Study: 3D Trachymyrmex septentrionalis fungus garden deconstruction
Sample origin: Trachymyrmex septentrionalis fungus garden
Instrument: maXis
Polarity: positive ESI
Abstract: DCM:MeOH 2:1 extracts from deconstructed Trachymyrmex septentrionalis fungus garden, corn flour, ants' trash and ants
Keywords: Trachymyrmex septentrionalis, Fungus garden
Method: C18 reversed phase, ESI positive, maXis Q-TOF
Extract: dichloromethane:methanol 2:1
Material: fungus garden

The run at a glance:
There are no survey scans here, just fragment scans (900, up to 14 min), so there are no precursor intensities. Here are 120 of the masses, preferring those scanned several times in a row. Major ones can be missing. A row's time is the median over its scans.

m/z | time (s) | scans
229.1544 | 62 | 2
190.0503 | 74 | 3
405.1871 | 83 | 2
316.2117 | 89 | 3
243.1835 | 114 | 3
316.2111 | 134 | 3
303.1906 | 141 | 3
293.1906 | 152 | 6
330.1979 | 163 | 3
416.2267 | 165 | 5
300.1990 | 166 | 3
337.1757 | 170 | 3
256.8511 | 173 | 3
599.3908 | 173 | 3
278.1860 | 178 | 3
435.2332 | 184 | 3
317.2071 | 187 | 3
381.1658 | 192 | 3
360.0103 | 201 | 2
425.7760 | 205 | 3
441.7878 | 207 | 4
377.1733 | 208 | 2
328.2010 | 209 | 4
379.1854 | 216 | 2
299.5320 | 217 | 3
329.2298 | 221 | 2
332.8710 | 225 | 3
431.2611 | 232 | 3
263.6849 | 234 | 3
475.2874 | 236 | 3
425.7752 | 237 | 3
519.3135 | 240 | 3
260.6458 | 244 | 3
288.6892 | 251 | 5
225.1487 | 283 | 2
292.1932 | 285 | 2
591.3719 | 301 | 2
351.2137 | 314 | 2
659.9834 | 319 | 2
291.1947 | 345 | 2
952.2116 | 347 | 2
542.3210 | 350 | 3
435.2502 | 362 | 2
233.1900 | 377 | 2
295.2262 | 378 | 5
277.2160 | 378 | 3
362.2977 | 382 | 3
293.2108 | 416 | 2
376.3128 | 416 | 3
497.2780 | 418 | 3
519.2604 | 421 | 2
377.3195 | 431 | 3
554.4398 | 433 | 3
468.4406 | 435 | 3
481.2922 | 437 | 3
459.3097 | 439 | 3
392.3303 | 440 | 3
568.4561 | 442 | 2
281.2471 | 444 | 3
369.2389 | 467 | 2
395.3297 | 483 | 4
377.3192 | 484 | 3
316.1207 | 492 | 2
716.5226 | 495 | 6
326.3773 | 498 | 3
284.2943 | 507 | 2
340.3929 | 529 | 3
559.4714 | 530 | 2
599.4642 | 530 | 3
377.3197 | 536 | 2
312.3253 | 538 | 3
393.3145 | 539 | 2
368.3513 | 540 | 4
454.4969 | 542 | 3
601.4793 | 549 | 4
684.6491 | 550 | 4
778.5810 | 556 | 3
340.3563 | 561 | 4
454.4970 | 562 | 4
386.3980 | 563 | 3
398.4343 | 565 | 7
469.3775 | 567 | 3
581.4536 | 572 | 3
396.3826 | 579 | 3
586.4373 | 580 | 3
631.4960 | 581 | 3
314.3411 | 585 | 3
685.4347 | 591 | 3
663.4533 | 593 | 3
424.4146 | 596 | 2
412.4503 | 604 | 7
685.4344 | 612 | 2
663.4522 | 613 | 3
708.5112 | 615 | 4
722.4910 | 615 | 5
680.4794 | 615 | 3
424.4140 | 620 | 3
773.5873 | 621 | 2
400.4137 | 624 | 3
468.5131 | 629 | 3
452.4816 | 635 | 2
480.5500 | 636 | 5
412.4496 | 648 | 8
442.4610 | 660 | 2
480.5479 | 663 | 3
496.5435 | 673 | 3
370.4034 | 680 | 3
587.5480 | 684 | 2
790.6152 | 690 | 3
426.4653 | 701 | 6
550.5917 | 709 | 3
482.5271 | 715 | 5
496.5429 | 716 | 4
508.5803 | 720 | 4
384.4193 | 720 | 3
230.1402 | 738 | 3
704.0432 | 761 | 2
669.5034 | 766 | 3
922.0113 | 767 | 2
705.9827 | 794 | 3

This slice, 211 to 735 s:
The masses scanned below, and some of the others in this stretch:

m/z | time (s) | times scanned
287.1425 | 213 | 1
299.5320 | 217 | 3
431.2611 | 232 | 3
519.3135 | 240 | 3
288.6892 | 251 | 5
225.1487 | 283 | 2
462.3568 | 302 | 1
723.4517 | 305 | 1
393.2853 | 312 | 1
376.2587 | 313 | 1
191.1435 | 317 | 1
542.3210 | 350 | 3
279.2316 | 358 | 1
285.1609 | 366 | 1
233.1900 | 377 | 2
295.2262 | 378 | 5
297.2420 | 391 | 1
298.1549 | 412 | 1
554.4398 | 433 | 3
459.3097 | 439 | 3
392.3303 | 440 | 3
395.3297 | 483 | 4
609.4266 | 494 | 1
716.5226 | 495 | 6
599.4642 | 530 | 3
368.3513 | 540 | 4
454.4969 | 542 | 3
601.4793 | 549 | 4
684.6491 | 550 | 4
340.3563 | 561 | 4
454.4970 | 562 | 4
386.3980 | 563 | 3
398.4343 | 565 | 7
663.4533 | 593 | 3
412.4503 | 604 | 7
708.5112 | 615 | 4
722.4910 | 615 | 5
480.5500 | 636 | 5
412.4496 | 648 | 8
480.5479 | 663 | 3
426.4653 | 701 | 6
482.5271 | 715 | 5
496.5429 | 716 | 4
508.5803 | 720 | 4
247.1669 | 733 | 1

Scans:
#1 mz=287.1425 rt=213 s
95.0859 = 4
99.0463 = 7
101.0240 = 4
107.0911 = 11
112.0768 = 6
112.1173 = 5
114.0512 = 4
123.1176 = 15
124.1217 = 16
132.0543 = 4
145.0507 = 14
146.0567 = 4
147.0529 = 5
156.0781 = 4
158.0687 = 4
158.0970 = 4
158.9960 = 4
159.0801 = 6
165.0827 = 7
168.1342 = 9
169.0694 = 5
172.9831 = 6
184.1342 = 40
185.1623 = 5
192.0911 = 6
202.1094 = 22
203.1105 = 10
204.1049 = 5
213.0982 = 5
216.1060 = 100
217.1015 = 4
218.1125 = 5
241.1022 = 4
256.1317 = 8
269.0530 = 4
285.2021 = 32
Fragments with one fitting formula: 123.1176 C9H15+, 112.0768 C6H10NO+. No formula scored well. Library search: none.

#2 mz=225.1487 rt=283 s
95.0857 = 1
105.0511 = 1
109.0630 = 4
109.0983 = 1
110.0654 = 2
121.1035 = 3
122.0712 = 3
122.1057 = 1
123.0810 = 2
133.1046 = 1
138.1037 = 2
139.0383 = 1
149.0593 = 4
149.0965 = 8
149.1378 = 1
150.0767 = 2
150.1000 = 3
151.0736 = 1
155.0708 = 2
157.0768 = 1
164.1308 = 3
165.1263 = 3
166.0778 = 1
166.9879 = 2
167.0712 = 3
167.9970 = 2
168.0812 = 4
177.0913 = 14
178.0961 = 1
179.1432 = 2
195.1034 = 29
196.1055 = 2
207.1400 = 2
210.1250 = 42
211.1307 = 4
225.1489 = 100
Ion C13H21O3+, likely [M+H]+ of C13H20O3; structure open. Class: Pyrans.

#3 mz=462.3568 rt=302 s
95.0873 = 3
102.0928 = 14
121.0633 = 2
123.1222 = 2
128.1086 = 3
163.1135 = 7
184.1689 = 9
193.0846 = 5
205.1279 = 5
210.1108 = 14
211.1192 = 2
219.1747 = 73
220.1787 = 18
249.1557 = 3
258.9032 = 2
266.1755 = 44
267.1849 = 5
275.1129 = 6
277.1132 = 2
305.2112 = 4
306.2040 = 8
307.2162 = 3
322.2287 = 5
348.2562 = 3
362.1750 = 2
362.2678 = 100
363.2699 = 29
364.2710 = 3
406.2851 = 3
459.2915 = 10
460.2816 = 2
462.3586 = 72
Fragments: 362.2678 C22H36NO3+, 305.2112 C19H29O3+, 266.1755 C15H24NO3+, 219.1747 C15H23O+. Ion C28H48NO4+, likely [M+H]+ of C28H47NO4; structure open.
Structure candidates for C28H47NO4 [M+H]+, most likely first: CC(C)(C)c1cc(CCC(=O)OCCN2C(C)(C)CC(O)CC2(C)C)cc(C(C)(C)C)c1O (in silico) (0.18); CC(C)(C)c1cc(CCC(=O)OC2CC(C)(C)N(CCO)C(C)(C)C2)cc(C(C)(C)C)c1O (0.06); CCCCc1cc(CCC(=O)OCCN2C(C)(C)CC(O)CC2(C)C)cc(CCCC)c1O (0.05); something else (0.71)

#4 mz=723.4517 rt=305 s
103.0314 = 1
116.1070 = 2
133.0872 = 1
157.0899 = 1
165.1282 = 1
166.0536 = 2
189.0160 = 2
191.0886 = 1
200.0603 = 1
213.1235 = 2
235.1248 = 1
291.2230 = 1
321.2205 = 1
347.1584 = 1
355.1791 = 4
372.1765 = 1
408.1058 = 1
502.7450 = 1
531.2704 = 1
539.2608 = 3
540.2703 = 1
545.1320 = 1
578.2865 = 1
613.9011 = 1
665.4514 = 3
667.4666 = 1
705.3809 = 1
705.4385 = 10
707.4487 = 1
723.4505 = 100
Fragments: 705.4385 C42H54FN8O+, 665.4514 C40H54FN8+, 539.2608 C31H32FN6O2+, 355.1791 C17H20FN8+. Formula C42H55FN8O2 ([M+H]+), rings plus double bonds: 19. No structure assigned.

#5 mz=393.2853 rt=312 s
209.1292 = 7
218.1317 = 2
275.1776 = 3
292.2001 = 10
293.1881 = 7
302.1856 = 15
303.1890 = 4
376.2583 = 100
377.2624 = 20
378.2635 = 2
[M+NH4]+ of C21H33N3O3; best candidate, uncertain: CC(C)(C)C(=O)Nc1cc(NC(=O)C(C)(C)C)cc(NC(=O)C(C)(C)C)c1. Class: Benzene and substituted derivatives.
Structure candidates for C21H33N3O3 [M+NH4]+, most likely first: CC(C)(C)C(=O)Nc1cc(NC(=O)C(C)(C)C)cc(NC(=O)C(C)(C)C)c1 (0.67); N-[3,5-bis(2-methylbutanoylamino)phenyl]-2-methylbutanamide, CCC(C)C(=O)Nc1cc(NC(=O)C(C)CC)cc(NC(=O)C(C)CC)c1 (0.05); something else (0.28)

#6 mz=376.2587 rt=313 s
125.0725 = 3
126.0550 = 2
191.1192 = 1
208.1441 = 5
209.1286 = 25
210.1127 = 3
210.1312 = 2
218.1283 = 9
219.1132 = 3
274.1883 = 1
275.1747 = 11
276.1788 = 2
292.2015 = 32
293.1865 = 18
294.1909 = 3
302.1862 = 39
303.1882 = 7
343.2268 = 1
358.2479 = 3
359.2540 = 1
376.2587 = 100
Elutes with scan 5, and together they fit one molecule, C21H33N3O3, as [M+NH4]+ there and [M+H]+ here. The ion is then C21H34N3O3+.

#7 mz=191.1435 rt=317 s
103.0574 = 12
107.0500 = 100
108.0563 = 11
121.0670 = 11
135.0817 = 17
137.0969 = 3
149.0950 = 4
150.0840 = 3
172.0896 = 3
Assigned ions: 135.0817 C9H11O+, 107.0500 C7H7O+. Ion formula C13H19O+; adduct and structure open.

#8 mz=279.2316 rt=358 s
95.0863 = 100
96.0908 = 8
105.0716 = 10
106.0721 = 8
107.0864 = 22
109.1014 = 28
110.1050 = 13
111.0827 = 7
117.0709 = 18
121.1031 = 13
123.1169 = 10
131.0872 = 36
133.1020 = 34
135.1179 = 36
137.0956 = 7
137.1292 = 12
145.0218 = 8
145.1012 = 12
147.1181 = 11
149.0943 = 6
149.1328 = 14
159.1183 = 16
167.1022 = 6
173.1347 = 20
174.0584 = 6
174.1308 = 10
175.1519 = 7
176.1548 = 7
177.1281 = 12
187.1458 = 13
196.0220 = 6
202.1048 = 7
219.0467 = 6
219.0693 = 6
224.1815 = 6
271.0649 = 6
Fragment formulas: 135.1179 C10H15+, 133.1020 C10H13+, 117.0709 C9H9+, 109.1014 C8H13+, 107.0864 C8H11+, 95.0863 C7H11+. Ion formula C18H31O2+; adduct and structure open.

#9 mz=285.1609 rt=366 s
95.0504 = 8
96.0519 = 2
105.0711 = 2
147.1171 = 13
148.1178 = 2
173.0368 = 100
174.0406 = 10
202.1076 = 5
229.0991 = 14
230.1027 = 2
Fragments: 229.0991 C11H18O3P+, 173.0368 C7H10O3P+, 147.1171 C11H15+. Ion C15H26O3P+, likely [M+H]+ of C15H25O3P; structure open. Class: Benzene and substituted derivatives.

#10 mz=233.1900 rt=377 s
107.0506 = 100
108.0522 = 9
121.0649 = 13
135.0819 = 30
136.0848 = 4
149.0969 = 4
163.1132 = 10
Peaks explained: 135.0819 C9H11O+, 121.0649 C8H9O+, 107.0506 C7H7O+. Ion formula C16H25O+; adduct and structure open.

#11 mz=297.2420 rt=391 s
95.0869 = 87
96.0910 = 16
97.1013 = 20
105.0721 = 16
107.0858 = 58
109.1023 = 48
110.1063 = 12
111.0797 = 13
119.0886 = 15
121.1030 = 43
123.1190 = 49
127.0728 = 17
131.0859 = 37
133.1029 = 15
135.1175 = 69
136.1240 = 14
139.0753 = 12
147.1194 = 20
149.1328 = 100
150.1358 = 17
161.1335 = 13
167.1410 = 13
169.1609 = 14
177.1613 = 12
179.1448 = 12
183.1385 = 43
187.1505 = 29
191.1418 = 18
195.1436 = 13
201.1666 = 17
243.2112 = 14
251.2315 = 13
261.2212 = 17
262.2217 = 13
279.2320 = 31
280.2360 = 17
Ion formula C18H33O3+; adduct and structure open.

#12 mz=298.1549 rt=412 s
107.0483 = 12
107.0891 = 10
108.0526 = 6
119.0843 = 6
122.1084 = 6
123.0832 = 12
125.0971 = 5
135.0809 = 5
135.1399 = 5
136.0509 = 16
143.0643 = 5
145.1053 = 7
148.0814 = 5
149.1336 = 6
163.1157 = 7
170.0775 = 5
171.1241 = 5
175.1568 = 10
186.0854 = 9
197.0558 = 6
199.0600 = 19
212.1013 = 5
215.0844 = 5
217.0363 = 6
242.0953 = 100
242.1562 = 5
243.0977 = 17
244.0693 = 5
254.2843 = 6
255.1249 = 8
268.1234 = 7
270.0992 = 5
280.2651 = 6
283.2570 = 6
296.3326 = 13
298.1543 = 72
Ion C17H20N3O2+, likely [M+H]+ of C17H19N3O2; structure open. Much of the strong signal is not assigned to this ion.

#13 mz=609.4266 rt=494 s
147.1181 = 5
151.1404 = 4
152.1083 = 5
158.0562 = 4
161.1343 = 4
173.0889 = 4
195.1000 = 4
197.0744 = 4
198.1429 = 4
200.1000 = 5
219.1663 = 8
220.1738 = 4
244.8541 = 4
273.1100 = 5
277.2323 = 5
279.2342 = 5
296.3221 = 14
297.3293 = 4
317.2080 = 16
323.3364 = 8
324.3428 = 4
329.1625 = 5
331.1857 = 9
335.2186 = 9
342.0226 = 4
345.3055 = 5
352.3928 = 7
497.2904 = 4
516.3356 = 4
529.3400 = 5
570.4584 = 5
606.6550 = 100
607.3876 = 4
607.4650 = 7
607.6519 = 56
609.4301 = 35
Fragments with one fitting formula: 152.1083 C9H14NO+, 147.1181 C11H15+. No formula scored well. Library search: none.

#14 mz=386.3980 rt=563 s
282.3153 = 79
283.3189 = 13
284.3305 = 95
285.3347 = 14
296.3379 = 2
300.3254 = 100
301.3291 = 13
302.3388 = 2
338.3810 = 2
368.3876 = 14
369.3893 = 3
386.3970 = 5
Ion C24H52NO2+, likely [M+H]+ of C24H51NO2; structure open.

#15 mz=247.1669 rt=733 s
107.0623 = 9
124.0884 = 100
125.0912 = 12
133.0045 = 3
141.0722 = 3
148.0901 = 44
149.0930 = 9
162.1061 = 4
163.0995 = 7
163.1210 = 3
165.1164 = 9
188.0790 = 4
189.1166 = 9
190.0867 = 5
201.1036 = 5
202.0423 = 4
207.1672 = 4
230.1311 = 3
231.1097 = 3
Ion formula C12H19N6+; adduct and structure open. This ion alone may not settle the call.

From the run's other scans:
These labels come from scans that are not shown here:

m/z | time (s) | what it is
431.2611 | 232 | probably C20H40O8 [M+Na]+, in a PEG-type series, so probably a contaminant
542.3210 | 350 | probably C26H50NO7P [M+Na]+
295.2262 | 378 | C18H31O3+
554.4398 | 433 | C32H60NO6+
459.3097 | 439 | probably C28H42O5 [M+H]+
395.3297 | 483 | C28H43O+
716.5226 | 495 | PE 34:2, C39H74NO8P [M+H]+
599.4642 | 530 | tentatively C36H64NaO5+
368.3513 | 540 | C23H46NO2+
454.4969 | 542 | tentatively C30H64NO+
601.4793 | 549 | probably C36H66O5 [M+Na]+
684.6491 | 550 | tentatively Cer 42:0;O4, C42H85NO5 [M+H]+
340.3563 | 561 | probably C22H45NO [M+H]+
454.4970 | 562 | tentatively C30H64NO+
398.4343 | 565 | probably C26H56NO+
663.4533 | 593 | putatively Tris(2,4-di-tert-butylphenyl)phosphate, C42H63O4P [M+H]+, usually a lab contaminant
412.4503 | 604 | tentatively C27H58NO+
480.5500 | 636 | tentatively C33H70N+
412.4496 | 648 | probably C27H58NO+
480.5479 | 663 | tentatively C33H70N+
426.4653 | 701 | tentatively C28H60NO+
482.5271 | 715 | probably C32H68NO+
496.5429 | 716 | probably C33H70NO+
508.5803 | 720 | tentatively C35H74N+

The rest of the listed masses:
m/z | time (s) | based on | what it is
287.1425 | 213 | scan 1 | not assigned
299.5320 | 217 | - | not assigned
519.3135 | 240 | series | likely a PEG-type polymer or detergent, in a series with steps of C2H4O
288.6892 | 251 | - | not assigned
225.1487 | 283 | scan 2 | probably C13H20O3 [M+H]+
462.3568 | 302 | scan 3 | probably C28H47NO4 [M+H]+
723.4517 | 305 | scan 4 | probably C42H55FN8O2 [M+H]+
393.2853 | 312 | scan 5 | tentatively CC(C)(C)C(=O)Nc1cc(NC(=O)C(C)(C)C)cc(NC(=O)C(C)(C)C)c1, C21H33N3O3 [M+NH4]+, usually a lab contaminant
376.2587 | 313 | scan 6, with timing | probably [M+H]+ of the molecule that gives 393.2853 (C21H33N3O3), usually a lab contaminant
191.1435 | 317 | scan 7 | C13H19O+
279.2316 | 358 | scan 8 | C18H31O2+
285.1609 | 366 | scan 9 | probably C15H25O3P [M+H]+
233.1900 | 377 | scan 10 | C16H25O+
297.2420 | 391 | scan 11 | C18H33O3+
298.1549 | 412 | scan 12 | probably C17H19N3O2 [M+H]+ (the spectrum may be mixed)
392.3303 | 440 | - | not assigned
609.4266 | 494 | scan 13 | not assigned
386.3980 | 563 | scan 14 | probably C24H51NO2 [M+H]+
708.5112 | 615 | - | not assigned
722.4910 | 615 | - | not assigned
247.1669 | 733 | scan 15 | probably C12H19N6+

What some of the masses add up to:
- At 312 s, 2 masses probably come from one molecule, tentatively CC(C)(C)C(=O)Nc1cc(NC(=O)C(C)(C)C)cc(NC(=O)C(C)(C)C)c1 (C21H33N3O3), usually a lab contaminant: 393.2853 [M+NH4]+ and 376.2587 [M+H]+.